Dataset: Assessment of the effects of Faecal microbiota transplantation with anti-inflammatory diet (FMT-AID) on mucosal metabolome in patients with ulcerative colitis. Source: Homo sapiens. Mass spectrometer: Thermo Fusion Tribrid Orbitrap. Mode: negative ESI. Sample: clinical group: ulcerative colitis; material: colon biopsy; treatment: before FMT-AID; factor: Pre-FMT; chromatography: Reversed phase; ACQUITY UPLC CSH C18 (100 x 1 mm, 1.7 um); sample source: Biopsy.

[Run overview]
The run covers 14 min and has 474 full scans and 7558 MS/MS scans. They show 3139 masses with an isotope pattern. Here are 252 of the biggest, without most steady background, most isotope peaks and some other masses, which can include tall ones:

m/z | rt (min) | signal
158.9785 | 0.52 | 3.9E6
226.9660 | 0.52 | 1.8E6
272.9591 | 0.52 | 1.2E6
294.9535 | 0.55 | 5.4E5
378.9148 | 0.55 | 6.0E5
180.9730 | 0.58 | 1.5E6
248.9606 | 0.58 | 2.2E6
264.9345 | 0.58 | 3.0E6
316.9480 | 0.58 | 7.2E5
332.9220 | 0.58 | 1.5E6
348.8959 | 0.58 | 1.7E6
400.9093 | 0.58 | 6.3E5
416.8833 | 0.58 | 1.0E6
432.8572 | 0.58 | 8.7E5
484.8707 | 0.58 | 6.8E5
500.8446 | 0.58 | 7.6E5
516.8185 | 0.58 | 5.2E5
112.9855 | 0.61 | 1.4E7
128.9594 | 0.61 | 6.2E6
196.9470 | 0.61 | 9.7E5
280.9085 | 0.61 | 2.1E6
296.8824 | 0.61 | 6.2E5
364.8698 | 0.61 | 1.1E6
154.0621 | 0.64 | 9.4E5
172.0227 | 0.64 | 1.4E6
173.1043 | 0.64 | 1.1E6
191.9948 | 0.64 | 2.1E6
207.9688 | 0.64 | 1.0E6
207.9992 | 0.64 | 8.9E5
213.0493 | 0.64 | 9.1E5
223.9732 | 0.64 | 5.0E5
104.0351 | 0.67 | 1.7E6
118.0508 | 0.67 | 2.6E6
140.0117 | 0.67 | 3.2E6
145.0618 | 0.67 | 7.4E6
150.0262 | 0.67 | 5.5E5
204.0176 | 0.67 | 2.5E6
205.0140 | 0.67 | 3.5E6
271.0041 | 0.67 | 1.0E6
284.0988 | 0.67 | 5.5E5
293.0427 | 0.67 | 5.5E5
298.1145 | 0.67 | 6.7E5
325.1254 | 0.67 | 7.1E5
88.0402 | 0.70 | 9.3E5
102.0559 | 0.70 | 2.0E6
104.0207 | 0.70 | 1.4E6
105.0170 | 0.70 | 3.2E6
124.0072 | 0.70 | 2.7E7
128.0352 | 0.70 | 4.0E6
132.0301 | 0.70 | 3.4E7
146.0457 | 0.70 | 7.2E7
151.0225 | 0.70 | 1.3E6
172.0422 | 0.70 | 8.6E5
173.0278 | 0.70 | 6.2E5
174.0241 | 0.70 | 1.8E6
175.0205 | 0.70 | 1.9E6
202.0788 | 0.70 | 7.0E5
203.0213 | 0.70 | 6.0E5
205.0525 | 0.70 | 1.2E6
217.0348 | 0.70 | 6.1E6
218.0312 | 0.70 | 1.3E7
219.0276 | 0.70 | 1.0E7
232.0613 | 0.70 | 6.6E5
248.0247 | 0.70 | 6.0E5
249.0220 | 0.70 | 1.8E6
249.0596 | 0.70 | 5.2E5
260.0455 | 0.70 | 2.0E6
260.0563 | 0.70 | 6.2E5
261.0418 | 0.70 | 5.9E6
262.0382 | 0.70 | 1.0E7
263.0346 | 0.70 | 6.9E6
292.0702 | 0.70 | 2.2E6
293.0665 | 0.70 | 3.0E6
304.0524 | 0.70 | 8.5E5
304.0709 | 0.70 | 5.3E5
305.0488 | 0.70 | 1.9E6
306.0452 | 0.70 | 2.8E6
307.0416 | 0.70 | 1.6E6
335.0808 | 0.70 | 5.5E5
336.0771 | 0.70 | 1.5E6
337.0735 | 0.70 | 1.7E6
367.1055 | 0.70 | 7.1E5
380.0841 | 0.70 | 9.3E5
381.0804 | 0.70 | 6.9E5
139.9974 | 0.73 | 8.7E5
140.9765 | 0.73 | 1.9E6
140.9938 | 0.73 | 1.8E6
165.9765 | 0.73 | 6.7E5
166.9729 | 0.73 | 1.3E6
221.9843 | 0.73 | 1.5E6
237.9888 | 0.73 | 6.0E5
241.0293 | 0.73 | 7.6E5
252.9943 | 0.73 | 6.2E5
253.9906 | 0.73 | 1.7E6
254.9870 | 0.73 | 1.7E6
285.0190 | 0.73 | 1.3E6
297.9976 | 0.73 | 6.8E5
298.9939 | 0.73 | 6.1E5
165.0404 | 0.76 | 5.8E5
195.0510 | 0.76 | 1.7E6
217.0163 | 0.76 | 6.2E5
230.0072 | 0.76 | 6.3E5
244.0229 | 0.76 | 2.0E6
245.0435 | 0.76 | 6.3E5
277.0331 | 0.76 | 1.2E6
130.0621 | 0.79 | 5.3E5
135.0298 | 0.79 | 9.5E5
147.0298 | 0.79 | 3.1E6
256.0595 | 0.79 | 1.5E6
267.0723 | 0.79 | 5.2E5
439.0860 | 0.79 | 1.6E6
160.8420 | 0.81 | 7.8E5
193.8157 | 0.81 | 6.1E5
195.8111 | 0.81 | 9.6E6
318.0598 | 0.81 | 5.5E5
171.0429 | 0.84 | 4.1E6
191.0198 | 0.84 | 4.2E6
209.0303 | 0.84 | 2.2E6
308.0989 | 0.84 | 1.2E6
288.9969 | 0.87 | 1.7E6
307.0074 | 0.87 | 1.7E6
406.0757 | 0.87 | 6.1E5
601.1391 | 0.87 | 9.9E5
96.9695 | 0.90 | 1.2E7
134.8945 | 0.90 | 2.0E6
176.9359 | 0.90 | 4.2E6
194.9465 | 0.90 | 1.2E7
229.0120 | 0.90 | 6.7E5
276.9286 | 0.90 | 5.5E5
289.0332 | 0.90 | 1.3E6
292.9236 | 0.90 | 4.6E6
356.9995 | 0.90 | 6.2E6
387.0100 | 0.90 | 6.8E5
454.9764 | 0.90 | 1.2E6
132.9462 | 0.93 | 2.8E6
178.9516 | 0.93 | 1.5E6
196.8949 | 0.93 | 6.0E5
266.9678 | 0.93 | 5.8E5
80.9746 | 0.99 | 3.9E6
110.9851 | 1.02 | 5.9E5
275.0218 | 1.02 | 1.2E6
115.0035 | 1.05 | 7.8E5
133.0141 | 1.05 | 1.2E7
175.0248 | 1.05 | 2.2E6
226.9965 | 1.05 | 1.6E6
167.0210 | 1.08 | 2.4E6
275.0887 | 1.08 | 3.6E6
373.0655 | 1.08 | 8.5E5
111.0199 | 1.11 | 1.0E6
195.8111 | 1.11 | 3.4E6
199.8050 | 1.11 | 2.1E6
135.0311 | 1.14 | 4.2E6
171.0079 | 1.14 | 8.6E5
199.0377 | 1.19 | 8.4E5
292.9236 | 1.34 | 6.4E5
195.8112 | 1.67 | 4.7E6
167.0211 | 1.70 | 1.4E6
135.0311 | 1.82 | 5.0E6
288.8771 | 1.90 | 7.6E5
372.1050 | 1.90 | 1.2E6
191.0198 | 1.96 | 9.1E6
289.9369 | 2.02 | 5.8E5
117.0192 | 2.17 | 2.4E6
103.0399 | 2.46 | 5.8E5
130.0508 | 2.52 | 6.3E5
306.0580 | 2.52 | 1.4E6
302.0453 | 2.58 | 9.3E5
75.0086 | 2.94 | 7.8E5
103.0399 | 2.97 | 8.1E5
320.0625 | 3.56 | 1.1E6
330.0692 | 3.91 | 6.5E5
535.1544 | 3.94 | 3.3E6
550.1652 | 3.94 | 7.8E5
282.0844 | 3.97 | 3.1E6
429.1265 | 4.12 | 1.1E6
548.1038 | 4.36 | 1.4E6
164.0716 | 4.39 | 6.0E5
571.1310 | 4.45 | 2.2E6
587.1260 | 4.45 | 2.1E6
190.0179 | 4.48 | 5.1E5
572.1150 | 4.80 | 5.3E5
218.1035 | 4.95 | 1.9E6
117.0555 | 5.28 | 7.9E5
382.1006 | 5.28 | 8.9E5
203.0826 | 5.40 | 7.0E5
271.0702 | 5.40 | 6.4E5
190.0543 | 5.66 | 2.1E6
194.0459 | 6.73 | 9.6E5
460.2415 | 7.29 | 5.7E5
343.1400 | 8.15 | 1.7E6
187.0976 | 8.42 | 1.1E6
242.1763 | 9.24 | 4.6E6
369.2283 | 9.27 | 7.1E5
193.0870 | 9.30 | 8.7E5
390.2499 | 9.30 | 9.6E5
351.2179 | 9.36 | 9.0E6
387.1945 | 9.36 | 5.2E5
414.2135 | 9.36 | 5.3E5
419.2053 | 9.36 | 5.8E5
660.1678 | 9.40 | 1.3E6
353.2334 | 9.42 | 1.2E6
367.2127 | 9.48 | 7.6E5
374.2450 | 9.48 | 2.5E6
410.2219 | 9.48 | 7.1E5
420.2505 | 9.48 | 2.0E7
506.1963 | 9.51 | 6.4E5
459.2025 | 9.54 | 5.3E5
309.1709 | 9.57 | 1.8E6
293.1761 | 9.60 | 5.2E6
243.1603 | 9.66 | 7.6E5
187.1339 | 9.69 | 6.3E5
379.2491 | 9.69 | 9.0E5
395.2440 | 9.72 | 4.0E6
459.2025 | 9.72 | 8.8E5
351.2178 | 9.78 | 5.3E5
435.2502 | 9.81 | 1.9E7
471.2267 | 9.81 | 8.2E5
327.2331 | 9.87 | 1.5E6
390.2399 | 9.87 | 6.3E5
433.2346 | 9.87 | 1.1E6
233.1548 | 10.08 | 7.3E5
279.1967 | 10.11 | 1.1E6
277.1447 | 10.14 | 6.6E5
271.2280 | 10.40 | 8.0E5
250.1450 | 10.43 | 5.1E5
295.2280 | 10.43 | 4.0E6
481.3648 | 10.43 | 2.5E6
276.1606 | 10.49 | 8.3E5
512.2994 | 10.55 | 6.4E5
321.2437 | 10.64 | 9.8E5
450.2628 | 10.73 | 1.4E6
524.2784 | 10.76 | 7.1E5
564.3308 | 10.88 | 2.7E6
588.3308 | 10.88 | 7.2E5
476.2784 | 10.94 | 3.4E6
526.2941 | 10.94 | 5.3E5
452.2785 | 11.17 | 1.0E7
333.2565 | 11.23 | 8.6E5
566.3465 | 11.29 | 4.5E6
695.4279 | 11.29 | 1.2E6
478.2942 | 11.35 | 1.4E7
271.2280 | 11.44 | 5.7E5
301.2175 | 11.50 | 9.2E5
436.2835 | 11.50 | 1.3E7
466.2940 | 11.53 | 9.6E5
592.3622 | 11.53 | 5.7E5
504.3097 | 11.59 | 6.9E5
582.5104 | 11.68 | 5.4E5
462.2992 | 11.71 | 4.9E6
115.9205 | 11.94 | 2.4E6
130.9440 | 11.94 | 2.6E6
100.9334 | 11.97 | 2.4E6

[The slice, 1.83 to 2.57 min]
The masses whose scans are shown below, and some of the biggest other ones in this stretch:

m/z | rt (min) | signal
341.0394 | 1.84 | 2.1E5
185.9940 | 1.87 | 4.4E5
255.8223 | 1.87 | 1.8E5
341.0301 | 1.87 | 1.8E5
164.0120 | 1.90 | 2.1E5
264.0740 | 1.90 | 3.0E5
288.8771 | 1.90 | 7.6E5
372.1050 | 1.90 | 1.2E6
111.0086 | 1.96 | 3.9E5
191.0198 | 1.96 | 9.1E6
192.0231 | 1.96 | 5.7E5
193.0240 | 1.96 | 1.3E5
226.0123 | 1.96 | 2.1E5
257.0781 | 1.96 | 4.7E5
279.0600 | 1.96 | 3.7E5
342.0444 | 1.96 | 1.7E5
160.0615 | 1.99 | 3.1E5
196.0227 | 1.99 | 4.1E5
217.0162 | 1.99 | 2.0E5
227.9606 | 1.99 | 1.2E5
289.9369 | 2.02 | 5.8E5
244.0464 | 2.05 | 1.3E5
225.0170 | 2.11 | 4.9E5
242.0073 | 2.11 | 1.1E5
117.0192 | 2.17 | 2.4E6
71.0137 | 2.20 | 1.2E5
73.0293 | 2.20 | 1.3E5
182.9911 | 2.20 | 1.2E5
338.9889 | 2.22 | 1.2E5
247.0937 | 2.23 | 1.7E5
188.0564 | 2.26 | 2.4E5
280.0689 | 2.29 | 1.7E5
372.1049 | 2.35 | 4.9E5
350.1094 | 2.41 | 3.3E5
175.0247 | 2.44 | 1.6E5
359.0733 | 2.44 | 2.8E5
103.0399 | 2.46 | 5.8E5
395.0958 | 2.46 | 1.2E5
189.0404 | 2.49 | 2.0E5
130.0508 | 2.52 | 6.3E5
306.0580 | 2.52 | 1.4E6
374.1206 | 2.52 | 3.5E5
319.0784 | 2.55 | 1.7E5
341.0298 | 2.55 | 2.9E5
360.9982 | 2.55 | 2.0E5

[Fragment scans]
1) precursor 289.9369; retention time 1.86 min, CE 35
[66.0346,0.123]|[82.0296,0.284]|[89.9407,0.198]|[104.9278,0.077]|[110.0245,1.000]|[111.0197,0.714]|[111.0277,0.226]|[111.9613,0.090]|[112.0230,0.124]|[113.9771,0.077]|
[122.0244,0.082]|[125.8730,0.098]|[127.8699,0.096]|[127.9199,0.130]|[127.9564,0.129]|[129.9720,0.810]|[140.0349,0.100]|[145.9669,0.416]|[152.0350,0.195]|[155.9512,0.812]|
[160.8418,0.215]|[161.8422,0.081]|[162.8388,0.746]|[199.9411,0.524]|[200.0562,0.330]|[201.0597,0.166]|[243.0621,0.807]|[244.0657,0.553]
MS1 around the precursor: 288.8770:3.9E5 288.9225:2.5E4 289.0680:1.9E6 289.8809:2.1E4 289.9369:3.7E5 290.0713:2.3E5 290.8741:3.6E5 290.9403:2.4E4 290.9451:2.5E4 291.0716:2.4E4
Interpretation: Reads as inorganic or metal-containing ion. This scan alone may not settle the call. (p = 0.78)

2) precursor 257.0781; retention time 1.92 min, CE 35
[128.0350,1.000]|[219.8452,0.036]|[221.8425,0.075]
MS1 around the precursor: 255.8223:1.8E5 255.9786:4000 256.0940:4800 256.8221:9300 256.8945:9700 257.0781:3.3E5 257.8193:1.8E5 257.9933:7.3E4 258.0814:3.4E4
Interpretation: The ion is C10H13N2O6-. (p = 1.00).
Peak assignments:
  128.0350: C5H6NO3-

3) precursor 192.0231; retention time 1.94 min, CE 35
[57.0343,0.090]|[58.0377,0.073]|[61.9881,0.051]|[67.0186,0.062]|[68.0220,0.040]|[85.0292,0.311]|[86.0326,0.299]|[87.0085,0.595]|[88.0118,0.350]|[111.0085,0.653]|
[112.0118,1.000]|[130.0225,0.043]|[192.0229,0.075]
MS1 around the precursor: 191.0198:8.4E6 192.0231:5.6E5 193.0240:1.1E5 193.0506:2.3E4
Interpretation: The ion is C6H7O7-. What was isolated is the M+1 isotope of that ion.

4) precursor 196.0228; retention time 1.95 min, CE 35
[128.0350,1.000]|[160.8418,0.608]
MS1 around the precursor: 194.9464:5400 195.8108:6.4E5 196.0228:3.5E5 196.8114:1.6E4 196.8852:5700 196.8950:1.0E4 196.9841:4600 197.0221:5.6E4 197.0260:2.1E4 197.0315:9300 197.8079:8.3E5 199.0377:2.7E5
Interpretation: Likely Pyroglutamic acid, O=C1CCC(C(=O)O)N1 (C5H7NO3, [M-H+HCOONa]-). (p = 0.83) Class: Carboxylic acids and derivatives. This ion alone may not settle the call. The spectrum may be mixed.
Peak assignments:
  128.0350: C5H6NO3-

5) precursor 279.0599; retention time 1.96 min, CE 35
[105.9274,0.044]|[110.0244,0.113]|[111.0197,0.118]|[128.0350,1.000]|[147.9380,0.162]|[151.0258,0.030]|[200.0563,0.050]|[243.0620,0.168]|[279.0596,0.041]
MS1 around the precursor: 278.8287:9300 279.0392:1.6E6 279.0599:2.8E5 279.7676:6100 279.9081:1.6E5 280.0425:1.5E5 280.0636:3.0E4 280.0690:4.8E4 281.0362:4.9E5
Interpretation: Comes out with scan 4, and together they fit one molecule, C5H7NO3, as [M-H+HCOONa]- there and [2M+Na-2H]- here. The ion is then C10H12N2NaO6-.
Peak assignments:
  110.0244: C5H4NO2-
  111.0197: C4H3N2O2-
  128.0350: C5H6NO3-
  200.0563: C8H10NO5-
  243.0620: C9H11N2O6-
  279.0596: C10H12N2NaO6- (precursor)

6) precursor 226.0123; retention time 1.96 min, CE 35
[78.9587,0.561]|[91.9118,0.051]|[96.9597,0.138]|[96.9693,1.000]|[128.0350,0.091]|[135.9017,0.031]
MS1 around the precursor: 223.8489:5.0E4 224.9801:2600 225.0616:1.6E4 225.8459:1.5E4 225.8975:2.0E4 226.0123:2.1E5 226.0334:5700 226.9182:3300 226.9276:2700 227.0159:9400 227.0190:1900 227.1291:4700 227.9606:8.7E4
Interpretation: Ion C5H9NO7P-, likely [M-H]- of C5H10NO7P; structure open. (p = 0.99). Class: Carboxylic acids and derivatives.
Peak assignments:
  78.9587: O3P-
  96.9693: H2O4P-
  128.0350: C5H6NO3-
Possible structures for C5H10NO7P [M-H]- (probability):
  gamma-Glutamyl phosphate, NC(CCC(=O)OP(=O)(O)O)C(=O)O, p=29%
  none of these, p=71%

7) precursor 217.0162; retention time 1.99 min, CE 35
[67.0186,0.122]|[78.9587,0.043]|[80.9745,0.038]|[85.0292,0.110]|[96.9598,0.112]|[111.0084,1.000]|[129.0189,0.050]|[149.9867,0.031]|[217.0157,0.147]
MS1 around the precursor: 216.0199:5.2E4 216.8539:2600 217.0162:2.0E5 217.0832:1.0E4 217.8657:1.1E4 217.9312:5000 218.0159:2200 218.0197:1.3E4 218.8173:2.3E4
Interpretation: Formula: undetermined. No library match.

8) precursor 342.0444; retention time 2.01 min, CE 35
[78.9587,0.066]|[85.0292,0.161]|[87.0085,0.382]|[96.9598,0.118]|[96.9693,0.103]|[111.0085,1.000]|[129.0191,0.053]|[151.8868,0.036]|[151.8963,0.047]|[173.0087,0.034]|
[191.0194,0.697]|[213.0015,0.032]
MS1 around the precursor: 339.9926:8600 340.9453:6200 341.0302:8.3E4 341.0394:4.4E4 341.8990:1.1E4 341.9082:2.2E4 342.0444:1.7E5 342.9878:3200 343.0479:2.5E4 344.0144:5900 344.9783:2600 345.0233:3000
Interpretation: Formula: undetermined. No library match.

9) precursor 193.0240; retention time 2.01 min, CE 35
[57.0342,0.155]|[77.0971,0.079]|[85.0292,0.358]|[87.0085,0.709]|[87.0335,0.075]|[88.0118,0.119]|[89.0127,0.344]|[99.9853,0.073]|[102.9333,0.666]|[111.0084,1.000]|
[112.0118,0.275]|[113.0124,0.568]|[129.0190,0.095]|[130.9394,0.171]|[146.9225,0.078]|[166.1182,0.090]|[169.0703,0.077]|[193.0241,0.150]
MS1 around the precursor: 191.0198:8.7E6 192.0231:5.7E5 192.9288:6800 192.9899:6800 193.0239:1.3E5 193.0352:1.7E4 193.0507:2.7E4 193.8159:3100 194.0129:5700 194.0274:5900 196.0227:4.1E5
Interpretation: Formula: undetermined. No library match.

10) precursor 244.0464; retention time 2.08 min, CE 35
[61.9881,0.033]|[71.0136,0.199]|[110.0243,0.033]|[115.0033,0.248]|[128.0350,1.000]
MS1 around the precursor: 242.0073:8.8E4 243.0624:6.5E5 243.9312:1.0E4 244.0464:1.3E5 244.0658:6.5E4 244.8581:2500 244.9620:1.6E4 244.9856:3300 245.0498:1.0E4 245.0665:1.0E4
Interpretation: The ion is C9H10NO7-. (p = 1.00). Class: Carboxylic acids and derivatives.
Peak assignments:
  71.0136: C3H3O2-
  115.0033: C4H3O4-
  128.0350: C5H6NO3-

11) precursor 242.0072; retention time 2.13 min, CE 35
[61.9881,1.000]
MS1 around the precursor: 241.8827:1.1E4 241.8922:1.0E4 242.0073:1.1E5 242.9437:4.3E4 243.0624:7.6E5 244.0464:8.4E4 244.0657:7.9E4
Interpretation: Level 4: C5H9NO8P-.

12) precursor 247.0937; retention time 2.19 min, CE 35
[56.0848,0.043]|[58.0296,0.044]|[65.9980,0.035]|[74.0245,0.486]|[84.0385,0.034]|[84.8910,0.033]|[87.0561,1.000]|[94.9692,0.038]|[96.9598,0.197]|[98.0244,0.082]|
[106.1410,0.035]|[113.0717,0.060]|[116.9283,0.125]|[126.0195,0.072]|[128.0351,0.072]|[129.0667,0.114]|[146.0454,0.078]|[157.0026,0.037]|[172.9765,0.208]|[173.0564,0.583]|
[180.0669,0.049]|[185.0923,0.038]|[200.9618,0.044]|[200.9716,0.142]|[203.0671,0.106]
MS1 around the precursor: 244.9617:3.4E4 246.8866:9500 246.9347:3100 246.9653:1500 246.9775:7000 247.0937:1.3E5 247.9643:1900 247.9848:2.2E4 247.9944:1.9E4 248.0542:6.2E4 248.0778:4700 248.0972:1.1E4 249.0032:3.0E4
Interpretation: The ion is C9H15N2O6-. (p = 1.00).
Peak assignments:
  58.0296: C2H4NO-
  74.0245: C2H4NO2-
  87.0561: C3H7N2O-
  98.0244: C4H4NO2-
  113.0717: C5H9N2O-
  126.0195: C5H4NO3-
  128.0351: C5H6NO3-
  129.0667: C5H9N2O2-
  146.0454: C5H8NO4-
  173.0564: C6H9N2O4-
  203.0671: C7H11N2O5-

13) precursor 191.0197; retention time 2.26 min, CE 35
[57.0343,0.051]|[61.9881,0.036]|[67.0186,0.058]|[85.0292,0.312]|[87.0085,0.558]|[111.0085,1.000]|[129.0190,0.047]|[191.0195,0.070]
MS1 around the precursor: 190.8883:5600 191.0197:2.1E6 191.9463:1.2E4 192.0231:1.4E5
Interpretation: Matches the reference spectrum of Citric acid. Formula C6H8O7, ion [M-H]-, structure O=C(O)C(O)(CC(=O)O)CC(=O)O. Belongs to Carboxylic acids and derivatives.
Peak assignments:
  57.0343: C3H5O-
  67.0186: C4H3O-
  85.0292: C4H5O2-
  87.0085: C3H3O3-
  111.0085: C5H3O3-
  129.0190: C5H5O4-
  191.0195: C6H7O7- (precursor)

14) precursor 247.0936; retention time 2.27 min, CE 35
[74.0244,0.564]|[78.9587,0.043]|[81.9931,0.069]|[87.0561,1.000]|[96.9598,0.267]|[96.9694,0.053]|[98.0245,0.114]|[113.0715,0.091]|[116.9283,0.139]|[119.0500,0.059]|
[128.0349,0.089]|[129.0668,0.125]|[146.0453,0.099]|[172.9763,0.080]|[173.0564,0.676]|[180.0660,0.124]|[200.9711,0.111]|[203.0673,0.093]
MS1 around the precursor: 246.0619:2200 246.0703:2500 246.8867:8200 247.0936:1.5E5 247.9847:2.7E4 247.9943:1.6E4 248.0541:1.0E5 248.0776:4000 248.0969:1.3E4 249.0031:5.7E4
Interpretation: The ion is C9H15N2O6-. (p = 1.00). Class: Carboxylic acids and derivatives.
Peak assignments:
  74.0244: C2H4NO2-
  81.9931: C3NO2-
  87.0561: C3H7N2O-
  98.0245: C4H4NO2-
  113.0715: C5H9N2O-
  119.0500: C8H7O-
  128.0349: C5H6NO3-
  129.0668: C5H9N2O2-
  146.0453: C5H8NO4-
  173.0564: C6H9N2O4-
  203.0673: C7H11N2O5-

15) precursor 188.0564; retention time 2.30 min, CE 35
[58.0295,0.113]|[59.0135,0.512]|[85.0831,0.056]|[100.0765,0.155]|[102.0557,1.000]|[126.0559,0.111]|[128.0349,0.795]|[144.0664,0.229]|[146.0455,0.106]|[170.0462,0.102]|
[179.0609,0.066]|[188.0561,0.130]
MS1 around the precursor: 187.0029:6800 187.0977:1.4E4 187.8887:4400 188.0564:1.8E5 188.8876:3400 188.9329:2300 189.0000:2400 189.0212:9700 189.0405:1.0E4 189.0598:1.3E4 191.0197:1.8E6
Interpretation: Neutral formula C7H11NO5 ([M-H]-); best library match N-acetyl-dl-glutamic acid, SMILES CC(=O)NC(CCC(=O)O)C(=O)O.
Peak assignments:
  58.0295: C2H4NO-
  59.0135: C2H3O2- acetate or sugar cross-ring ion
  100.0765: C5H10NO-
  102.0557: C4H8NO2-
  126.0559: C6H8NO2-
  128.0349: C5H6NO3- (piece *CC(NC(C)=O)C(=O)O)
  144.0664: C6H10NO3-
  146.0455: C5H8NO4-
  170.0462: C7H8NO4-
  188.0561: C7H10NO5- (precursor)

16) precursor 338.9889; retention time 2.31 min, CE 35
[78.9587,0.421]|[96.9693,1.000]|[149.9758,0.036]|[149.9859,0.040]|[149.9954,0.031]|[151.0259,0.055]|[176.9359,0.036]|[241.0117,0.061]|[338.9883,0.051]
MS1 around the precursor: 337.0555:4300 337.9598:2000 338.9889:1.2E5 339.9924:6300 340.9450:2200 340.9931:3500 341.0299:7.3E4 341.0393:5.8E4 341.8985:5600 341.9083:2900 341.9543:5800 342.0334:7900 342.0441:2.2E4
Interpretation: Ion C6H13O12P2-, likely [M-H]- of C6H14O12P2; structure open. (p = 0.99).
Peak assignments:
  78.9587: O3P-
  96.9693: H2O4P-
  241.0117: C6H10O8P-
  338.9883: C6H13O12P2- (precursor)

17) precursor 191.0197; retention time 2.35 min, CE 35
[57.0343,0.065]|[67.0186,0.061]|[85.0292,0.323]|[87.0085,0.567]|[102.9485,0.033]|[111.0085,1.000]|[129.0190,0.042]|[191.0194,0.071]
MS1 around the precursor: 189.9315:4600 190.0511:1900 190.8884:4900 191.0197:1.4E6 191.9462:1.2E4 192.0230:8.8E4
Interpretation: [M-H]- of Citric acid (C6H8O7); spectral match. O=C(O)CC(O)(CC(=O)O)C(=O)O Regioisomers cannot be ruled out by MS2. Belongs to Carboxylic acids and derivatives.
Peak assignments:
  57.0343: C3H5O-
  67.0186: C4H3O-
  85.0292: C4H5O2-
  87.0085: C3H3O3-
  111.0085: C5H3O3-
  129.0190: C5H5O4-
  191.0194: C6H7O7- (precursor)

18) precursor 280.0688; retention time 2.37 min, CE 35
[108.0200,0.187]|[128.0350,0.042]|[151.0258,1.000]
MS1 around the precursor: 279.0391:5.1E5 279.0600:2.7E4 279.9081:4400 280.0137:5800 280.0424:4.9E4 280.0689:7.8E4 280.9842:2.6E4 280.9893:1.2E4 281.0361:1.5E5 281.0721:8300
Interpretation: Ion C10H10N5O5-, likely [M-H]- of C10H11N5O5; structure open. (p = 0.99). Class: Carboxylic acids and derivatives.
Peak assignments:
  108.0200: C4H2N3O-
  128.0350: C5H6NO3-
  151.0258: C5H3N4O2-

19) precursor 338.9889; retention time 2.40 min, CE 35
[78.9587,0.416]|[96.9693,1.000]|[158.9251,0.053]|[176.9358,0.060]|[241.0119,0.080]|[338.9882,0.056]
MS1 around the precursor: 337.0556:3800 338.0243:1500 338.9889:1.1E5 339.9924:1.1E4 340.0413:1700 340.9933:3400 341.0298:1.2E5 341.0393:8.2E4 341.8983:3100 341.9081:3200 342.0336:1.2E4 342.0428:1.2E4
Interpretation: Ion C6H13O12P2-, likely [M-H]- of C6H14O12P2; structure open. (p = 0.99). Class: Organooxygen compounds.
Peak assignments:
  78.9587: O3P-
  96.9693: H2O4P-
  241.0119: C6H10O8P-
  338.9882: C6H13O12P2- (precursor)

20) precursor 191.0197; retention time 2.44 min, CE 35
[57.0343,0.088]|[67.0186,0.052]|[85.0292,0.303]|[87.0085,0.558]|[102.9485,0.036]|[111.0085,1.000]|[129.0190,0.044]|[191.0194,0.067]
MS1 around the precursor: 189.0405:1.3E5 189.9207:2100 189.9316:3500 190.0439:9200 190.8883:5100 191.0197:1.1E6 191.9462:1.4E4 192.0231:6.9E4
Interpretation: Citric acid, C6H8O7, [M-H]-, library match (level 2). SMILES O=C(O)CC(O)(CC(=O)O)C(=O)O. Belongs to Organic acids and derivatives > Carboxylic acids and derivatives.
Peak assignments:
  57.0343: C3H5O-
  67.0186: C4H3O-
  85.0292: C4H5O2-
  87.0085: C3H3O3-
  111.0085: C5H3O3-
  129.0190: C5H5O4-
  191.0194: C6H7O7- (precursor)

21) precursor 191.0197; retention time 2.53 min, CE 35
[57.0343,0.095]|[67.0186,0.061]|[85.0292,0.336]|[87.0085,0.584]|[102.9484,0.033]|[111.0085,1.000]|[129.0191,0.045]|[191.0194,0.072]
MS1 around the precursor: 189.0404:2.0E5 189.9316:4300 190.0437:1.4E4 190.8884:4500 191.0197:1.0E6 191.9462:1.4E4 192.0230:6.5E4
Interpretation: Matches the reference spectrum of Citric acid. Formula C6H8O7, ion [M-H]-, structure O=C(O)CC(O)(CC(=O)O)C(=O)O. Class: Organic acids and derivatives > Carboxylic acids and derivatives.
Peak assignments:
  57.0343: C3H5O-
  67.0186: C4H3O-
  85.0292: C4H5O2-
  87.0085: C3H3O3-
  111.0085: C5H3O3-
  129.0191: C5H5O4-
  191.0194: C6H7O7- (precursor)

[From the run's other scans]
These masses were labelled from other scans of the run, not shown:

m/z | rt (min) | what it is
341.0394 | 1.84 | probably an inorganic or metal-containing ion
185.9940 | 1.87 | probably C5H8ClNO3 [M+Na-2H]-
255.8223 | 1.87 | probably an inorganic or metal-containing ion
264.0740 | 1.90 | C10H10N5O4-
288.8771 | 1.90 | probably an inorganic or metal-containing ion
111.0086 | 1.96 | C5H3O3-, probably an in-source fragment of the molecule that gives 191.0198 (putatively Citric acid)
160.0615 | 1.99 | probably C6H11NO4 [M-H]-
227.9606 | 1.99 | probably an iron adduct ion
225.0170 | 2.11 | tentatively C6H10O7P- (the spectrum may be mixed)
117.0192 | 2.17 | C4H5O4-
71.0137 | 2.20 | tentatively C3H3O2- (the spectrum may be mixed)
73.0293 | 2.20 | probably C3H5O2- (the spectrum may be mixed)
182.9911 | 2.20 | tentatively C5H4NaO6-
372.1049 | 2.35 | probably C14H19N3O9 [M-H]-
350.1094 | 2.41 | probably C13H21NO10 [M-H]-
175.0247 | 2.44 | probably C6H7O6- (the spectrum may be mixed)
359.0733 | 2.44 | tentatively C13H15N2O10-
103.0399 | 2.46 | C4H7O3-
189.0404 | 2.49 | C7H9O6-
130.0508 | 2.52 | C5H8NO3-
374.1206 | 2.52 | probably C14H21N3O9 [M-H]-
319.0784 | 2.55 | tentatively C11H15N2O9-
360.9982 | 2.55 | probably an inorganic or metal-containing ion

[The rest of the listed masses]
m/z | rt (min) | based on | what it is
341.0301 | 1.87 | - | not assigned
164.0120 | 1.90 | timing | probably [M+Cl]- of the molecule that gives 196.0227 (likely Pyroglutamic acid)
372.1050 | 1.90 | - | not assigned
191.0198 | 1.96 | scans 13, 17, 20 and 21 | putatively Citric acid, C6H8O7 [M-H]-
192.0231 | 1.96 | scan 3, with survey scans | probably an isotope peak of 191.0198
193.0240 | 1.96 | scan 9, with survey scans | probably an isotope peak of 191.0198
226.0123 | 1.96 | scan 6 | probably C5H10NO7P [M-H]-
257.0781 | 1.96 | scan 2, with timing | probably [2M-H]- of the molecule that gives 196.0227 (likely Pyroglutamic acid)
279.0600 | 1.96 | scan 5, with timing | probably [2M+Na-2H]- of the molecule that gives 196.0227 (likely Pyroglutamic acid)
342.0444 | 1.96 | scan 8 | not assigned
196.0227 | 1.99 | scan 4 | likely Pyroglutamic acid, C5H7NO3 [M-H+HCOONa]- (the spectrum may be mixed)
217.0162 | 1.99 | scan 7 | not assigned
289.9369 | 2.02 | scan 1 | probably an inorganic or metal-containing ion
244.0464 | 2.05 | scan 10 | C9H10NO7-
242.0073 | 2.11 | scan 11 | C5H9NO8P-
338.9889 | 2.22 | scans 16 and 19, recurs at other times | probably C6H14O12P2 [M-H]- (perhaps background, or a peak's tail)
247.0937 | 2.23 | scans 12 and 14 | C9H15N2O6-
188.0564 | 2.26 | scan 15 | putatively N-acetyl-dl-glutamic acid, C7H11NO5 [M-H]-
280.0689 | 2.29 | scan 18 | probably C10H11N5O5 [M-H]-
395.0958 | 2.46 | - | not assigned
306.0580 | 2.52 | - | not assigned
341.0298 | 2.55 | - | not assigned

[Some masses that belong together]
- At 1.96 min, 2 masses probably come from one molecule, putatively Citric acid (C6H8O7): 191.0198 [M-H]- and 111.0086 fragment.
- At 1.99 min, 4 masses probably come from one molecule, likely Pyroglutamic acid (C5H7NO3): 196.0227 [M-H+HCOONa]-, 164.0120 [M+Cl]-, 257.0781 [2M-H]- and 279.0600 [2M+Na-2H]-.